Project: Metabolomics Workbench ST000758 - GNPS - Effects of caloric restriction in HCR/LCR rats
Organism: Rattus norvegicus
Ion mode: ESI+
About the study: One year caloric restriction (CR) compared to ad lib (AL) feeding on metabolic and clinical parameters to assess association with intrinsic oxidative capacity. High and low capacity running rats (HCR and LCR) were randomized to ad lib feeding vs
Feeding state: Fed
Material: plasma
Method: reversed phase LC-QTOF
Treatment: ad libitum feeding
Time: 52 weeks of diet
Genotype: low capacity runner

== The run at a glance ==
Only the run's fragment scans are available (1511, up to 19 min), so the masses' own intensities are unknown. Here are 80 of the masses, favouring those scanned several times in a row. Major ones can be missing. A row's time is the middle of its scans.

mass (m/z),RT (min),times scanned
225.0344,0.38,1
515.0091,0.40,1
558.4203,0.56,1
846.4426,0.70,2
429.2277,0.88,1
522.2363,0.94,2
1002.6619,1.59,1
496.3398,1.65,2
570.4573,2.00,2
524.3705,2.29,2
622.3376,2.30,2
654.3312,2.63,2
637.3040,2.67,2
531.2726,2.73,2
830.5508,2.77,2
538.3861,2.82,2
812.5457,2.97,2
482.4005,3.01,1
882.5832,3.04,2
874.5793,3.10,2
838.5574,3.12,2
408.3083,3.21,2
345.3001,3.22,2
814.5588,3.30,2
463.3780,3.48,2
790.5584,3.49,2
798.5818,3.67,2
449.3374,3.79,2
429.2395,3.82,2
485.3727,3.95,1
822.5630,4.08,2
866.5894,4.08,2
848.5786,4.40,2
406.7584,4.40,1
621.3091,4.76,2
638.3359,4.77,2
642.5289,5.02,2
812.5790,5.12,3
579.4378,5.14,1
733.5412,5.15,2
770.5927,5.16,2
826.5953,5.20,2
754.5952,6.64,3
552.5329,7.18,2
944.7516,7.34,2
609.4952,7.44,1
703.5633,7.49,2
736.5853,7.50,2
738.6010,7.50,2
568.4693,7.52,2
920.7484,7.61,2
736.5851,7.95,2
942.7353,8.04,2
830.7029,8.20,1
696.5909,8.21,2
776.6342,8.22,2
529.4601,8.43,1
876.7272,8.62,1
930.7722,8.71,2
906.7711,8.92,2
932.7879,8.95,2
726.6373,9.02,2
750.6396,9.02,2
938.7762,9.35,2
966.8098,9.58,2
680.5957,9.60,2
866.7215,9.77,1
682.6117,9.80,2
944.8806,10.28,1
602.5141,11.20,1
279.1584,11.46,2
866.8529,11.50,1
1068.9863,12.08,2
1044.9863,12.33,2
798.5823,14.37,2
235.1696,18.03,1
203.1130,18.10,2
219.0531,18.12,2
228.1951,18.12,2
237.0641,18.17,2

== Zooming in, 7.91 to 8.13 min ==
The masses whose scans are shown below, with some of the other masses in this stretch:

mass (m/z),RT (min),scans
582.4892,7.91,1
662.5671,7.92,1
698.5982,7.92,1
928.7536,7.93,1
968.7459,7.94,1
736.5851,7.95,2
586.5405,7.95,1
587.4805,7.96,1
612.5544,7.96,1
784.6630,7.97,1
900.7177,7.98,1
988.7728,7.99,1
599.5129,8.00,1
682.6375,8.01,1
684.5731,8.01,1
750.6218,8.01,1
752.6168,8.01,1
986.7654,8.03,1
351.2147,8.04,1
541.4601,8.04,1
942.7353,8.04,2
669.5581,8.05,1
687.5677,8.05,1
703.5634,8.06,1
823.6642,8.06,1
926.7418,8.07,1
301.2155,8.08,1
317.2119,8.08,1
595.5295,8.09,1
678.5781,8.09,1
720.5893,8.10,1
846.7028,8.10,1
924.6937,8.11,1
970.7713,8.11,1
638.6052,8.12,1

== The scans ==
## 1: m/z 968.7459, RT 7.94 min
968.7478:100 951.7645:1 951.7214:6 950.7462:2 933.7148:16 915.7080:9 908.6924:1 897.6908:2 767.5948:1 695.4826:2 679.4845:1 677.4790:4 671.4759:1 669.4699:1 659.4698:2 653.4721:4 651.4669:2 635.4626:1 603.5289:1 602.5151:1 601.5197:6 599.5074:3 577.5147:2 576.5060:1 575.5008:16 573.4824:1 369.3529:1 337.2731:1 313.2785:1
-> Ion formula probably C59H103NO7P+. This ion alone may not settle the call.
Peak formulas, by exact mass:
  337.2731 = C21H37O3+
  369.3529 = C27H45+
  575.5008 = C37H67O4+
  601.5197 = C39H69O4+
  602.5151 = C38H68NO4+
  635.4626 = C41H64O3P+
  653.4721 = C41H66O4P+
  659.4698 = C39H66NO5P+•
  695.4826 = C43H68O5P+
  767.5948 = C45H84O7P+
  897.6908 = C59H94O4P+
  908.6924 = C56H95NO6P+ (loss of C3H8O)
  915.7080 = C55H98NO7P+•
  933.7148 = C59H98O6P+ (loss of H2O + NH3)
  951.7214 = C59H100O7P+ (loss of NH3)
  968.7478 = C59H103NO7P+ precursor

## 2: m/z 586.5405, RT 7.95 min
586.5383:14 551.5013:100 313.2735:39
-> The fragments point to diacylglycerol: DG 16:0_16:0, C35H68O5, [M+NH4]+.
Peak formulas, by exact mass:
  313.2735 = C19H37O3+
  551.5013 = C35H67O4+ (loss of H2O + NH3)
  586.5383 = C35H72NO5+ precursor

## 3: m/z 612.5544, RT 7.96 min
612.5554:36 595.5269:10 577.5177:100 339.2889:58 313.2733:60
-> DG 16:0_18:1, C37H70O5, [M+NH4]+; diacylglycerol by its class-specific fragments.
Peak formulas, by exact mass:
  313.2733 = C19H37O3+
  339.2889 = C21H39O3+
  577.5177 = C37H69O4+ (loss of H2O + NH3)
  595.5269 = C37H71O5+ (loss of NH3)
  612.5554 = C37H74NO5+ precursor

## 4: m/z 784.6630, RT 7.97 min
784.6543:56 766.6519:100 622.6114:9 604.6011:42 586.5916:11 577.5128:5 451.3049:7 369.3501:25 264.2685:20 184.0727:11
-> C46H90NO8+; most likely C46H89NO8 as [M+H]+. No structure assigned. Likely class: Sphingolipids.
Peak formulas, by exact mass:
  264.2685 = C18H34N+
  369.3501 = C27H45+
  586.5916 = C40H76NO+
  604.6011 = C40H78NO2+
  622.6114 = C40H80NO3+
  766.6519 = C46H88NO7+ (loss of H2O)

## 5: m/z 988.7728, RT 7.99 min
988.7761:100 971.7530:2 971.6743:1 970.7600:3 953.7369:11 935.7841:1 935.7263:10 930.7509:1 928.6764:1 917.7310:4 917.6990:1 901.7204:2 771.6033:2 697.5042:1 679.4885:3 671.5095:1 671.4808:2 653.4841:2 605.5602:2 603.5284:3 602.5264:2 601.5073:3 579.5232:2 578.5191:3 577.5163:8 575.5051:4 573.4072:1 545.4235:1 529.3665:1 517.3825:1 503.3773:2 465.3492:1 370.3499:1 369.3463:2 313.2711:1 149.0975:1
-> Precursor loses NH3 to 971.7530, H2O + NH3 to 953.7369.

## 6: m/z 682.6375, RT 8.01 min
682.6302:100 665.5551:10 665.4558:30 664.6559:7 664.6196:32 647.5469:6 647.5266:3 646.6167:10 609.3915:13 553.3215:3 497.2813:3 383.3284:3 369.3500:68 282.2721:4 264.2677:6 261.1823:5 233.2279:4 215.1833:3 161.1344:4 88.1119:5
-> Ion formula probably C42H84NO5+. A better scan would help confirm this.

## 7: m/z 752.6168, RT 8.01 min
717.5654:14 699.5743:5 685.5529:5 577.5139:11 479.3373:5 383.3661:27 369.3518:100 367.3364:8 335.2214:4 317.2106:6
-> Ion formula probably C48H82NO5+.
Peak formulas, by exact mass:
  317.2106 = C20H29O3+
  335.2214 = C20H31O4+
  367.3364 = C27H43+
  369.3518 = C27H45+
  383.3661 = C28H47+
  685.5529 = C47H73O3+
  699.5743 = C48H75O3+ (loss of 2 H2O + NH3)

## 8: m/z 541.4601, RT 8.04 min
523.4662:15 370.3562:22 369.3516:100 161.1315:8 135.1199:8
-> Ion formula probably C36H61O3+. Likely class: Steroids and steroid derivatives. A better scan would help confirm this.
Peak formulas, by exact mass:
  369.3516 = C27H45+
Possible structures for C36H60O3 [M+H]+ (probability):
  CC(C)CCCC(C)C1CCC2C3CC=C4CC(OC(=O)CCCCCCCC=O)CCC4(C)C3CCC12C: 24%
  CC(=O)CCCCCCC(=O)OC1CCC2(C)C(=CCC3C2CCC2(C)C(C(C)CCCC(C)C)CCC32)C1: 8%
  not listed: 68%

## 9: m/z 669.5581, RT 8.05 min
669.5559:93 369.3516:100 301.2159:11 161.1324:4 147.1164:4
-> Formula candidates: C47H73O2+ 0.34.

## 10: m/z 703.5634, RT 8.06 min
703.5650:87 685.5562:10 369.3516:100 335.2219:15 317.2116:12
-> Ion formula C47H75O4+; adduct and structure open.
Peak formulas, by exact mass:
  317.2116 = C20H29O3+
  335.2219 = C20H31O4+
  369.3516 = C27H45+
  685.5562 = C47H73O3+ (loss of H2O)
  703.5650 = C47H75O4+ precursor

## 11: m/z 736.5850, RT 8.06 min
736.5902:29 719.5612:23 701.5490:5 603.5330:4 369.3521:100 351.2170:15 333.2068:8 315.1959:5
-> C47H78NO5+; most likely C47H74O5 as [M+NH4]+. No structure assigned.
Peak formulas, by exact mass:
  315.1959 = C20H27O3+
  333.2068 = C20H29O4+
  351.2170 = C20H31O5+
  369.3521 = C27H45+
  603.5330 = C39H71O4+
  701.5490 = C47H73O4+ (loss of H2O + NH3)
  719.5612 = C47H75O5+ (loss of NH3)
  736.5902 = C47H78NO5+ precursor

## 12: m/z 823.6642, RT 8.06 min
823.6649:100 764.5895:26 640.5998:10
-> Lipid SM 41:1;O2 (C46H93N2O6P, [M+Na]+); chains and positions are not fixed.
Peak formulas, by exact mass:
  764.5895 = C43H84NNaO6P+ (loss of C3H9N)
  823.6649 = C46H93N2NaO6P+ precursor

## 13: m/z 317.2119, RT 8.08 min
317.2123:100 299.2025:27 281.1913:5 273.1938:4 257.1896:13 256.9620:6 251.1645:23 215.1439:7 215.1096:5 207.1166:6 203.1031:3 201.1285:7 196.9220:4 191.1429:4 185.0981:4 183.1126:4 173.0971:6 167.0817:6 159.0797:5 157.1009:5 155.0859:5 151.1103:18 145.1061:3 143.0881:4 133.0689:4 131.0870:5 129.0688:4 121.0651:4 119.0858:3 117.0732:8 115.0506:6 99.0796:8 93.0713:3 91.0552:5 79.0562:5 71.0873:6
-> Ion formula C20H29O3+; adduct and structure open.
Peak formulas, by exact mass:
  91.0552 = C7H7+
  99.0796 = C6H11O+
  119.0858 = C9H11+
  121.0651 = C8H9O+
  155.0859 = C12H11+
  157.1009 = C12H13+
  159.0797 = C11H11O+
  173.0971 = C12H13O+
  191.1429 = C13H19O+
  201.1285 = C14H17O+
  215.1439 = C15H19O+
  251.1645 = C15H23O3+ (loss of C5H6)
  257.1896 = C18H25O+ (loss of C2H4O2)
  281.1913 = C20H25O+ (loss of 2 H2O)
  299.2025 = C20H27O2+ (loss of H2O)
  317.2123 = C20H29O3+ precursor
Possible structures for C20H30O4 [M+H-H2O]+ (probability):
  13,14-dihydro-15-keto Prostaglandin J2, CCCCCC(=O)CCC1C(=O)C=CC1CC=CCCCC(=O)O: 6%
  not listed: 94%

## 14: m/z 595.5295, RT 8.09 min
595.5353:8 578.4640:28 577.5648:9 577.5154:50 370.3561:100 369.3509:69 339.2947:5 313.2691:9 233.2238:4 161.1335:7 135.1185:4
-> Ion formula C37H71O5+; adduct and structure open. A better scan would help confirm this. Much of the strong signal is not assigned to this ion.

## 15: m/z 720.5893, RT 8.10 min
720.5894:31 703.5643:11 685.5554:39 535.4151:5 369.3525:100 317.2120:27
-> Tentatively CCCCCC(O)C=CC1C(=O)C=CC1CC=CCCCC(=O)OC1CCC2(C)C(=CCC3C2CCC2(C)C(C(C)CCCC(C)C)CCC32)C1 (C47H74O4, [M+NH4]+).
Peak formulas, by exact mass:
  317.2120 = C20H29O3+
  369.3525 = C27H45+
  535.4151 = C36H55O3+
  685.5554 = C47H73O3+ (loss of H2O + NH3)
  703.5643 = C47H75O4+ (loss of NH3)
  720.5894 = C47H78NO4+ precursor
Possible structures for C47H74O4 [M+NH4]+ (probability):
  CCCCCC(O)C=CC1C(=O)C=CC1CC=CCCCC(=O)OC1CCC2(C)C(=CCC3C2CCC2(C)C(C(C)CCCC(C)C)CCC32)C1: 60%
  not listed: 40%

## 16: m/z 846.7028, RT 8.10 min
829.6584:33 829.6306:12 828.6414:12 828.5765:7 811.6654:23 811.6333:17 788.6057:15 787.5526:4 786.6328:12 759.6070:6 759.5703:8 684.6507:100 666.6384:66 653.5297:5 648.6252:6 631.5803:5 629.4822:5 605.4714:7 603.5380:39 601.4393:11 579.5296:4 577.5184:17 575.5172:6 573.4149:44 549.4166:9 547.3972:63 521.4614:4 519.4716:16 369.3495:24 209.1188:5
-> Ion formula C48H96NO10+; adduct and structure open. A better scan would help confirm this.

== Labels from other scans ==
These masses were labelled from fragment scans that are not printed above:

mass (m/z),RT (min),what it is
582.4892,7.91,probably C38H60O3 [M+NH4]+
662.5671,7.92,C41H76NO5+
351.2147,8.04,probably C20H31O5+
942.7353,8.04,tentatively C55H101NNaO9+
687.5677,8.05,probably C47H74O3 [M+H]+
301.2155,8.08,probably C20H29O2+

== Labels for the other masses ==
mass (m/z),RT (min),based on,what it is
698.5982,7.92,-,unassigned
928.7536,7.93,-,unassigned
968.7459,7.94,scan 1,tentatively C59H103NO7P+
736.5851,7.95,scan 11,probably C47H74O5 [M+NH4]+
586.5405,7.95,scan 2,"DG 16:0_16:0, C35H68O5 [M+NH4]+"
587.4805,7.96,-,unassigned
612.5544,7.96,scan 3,"DG 16:0_18:1, C37H70O5 [M+NH4]+"
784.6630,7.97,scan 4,probably C46H89NO8 [M+H]+
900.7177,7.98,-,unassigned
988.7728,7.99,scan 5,unassigned
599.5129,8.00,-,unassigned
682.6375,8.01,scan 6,tentatively C42H84NO5+
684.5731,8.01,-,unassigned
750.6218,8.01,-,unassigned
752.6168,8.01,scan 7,tentatively C48H82NO5+
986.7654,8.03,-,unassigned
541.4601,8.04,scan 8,tentatively C36H61O3+
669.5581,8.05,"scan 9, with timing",probably [M+H-H2O]+ of the molecule that gives 687.5677 (C47H74O3)
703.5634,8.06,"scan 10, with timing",probably [M+H]+ of the molecule that gives 720.5893 (C47H74O4)
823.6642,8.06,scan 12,"SM 41:1;O2, C46H93N2O6P [M+Na]+"
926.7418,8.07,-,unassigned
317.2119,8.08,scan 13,C20H29O3+
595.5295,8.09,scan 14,probably C37H71O5+ (the spectrum may be mixed)
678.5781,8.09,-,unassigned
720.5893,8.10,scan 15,"tentatively CCCCCC(O)C=CC1C(=O)C=CC1CC=CCCCC(=O)OC1CCC2(C)C(=CCC3C2CCC2(C)C(C(C)CCCC(C)C)CCC32)C1, C47H74O4 [M+NH4]+"
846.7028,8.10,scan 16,probably C48H96NO10+
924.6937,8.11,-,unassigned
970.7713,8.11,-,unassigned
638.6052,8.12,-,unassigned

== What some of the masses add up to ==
- At 8.05 min, 2 masses probably come from one molecule, C47H74O3: 687.5677 [M+H]+ and 669.5581 [M+H-H2O]+.
- At 8.10 min, 2 masses probably come from one molecule, tentatively CCCCCC(O)C=CC1C(=O)C=CC1CC=CCCCC(=O)OC1CCC2(C)C(=CCC3C2CCC2(C)C(C(C)CCCC(C)C)CCC32)C1 (C47H74O4): 720.5893 [M+NH4]+ and 703.5634 [M+H]+.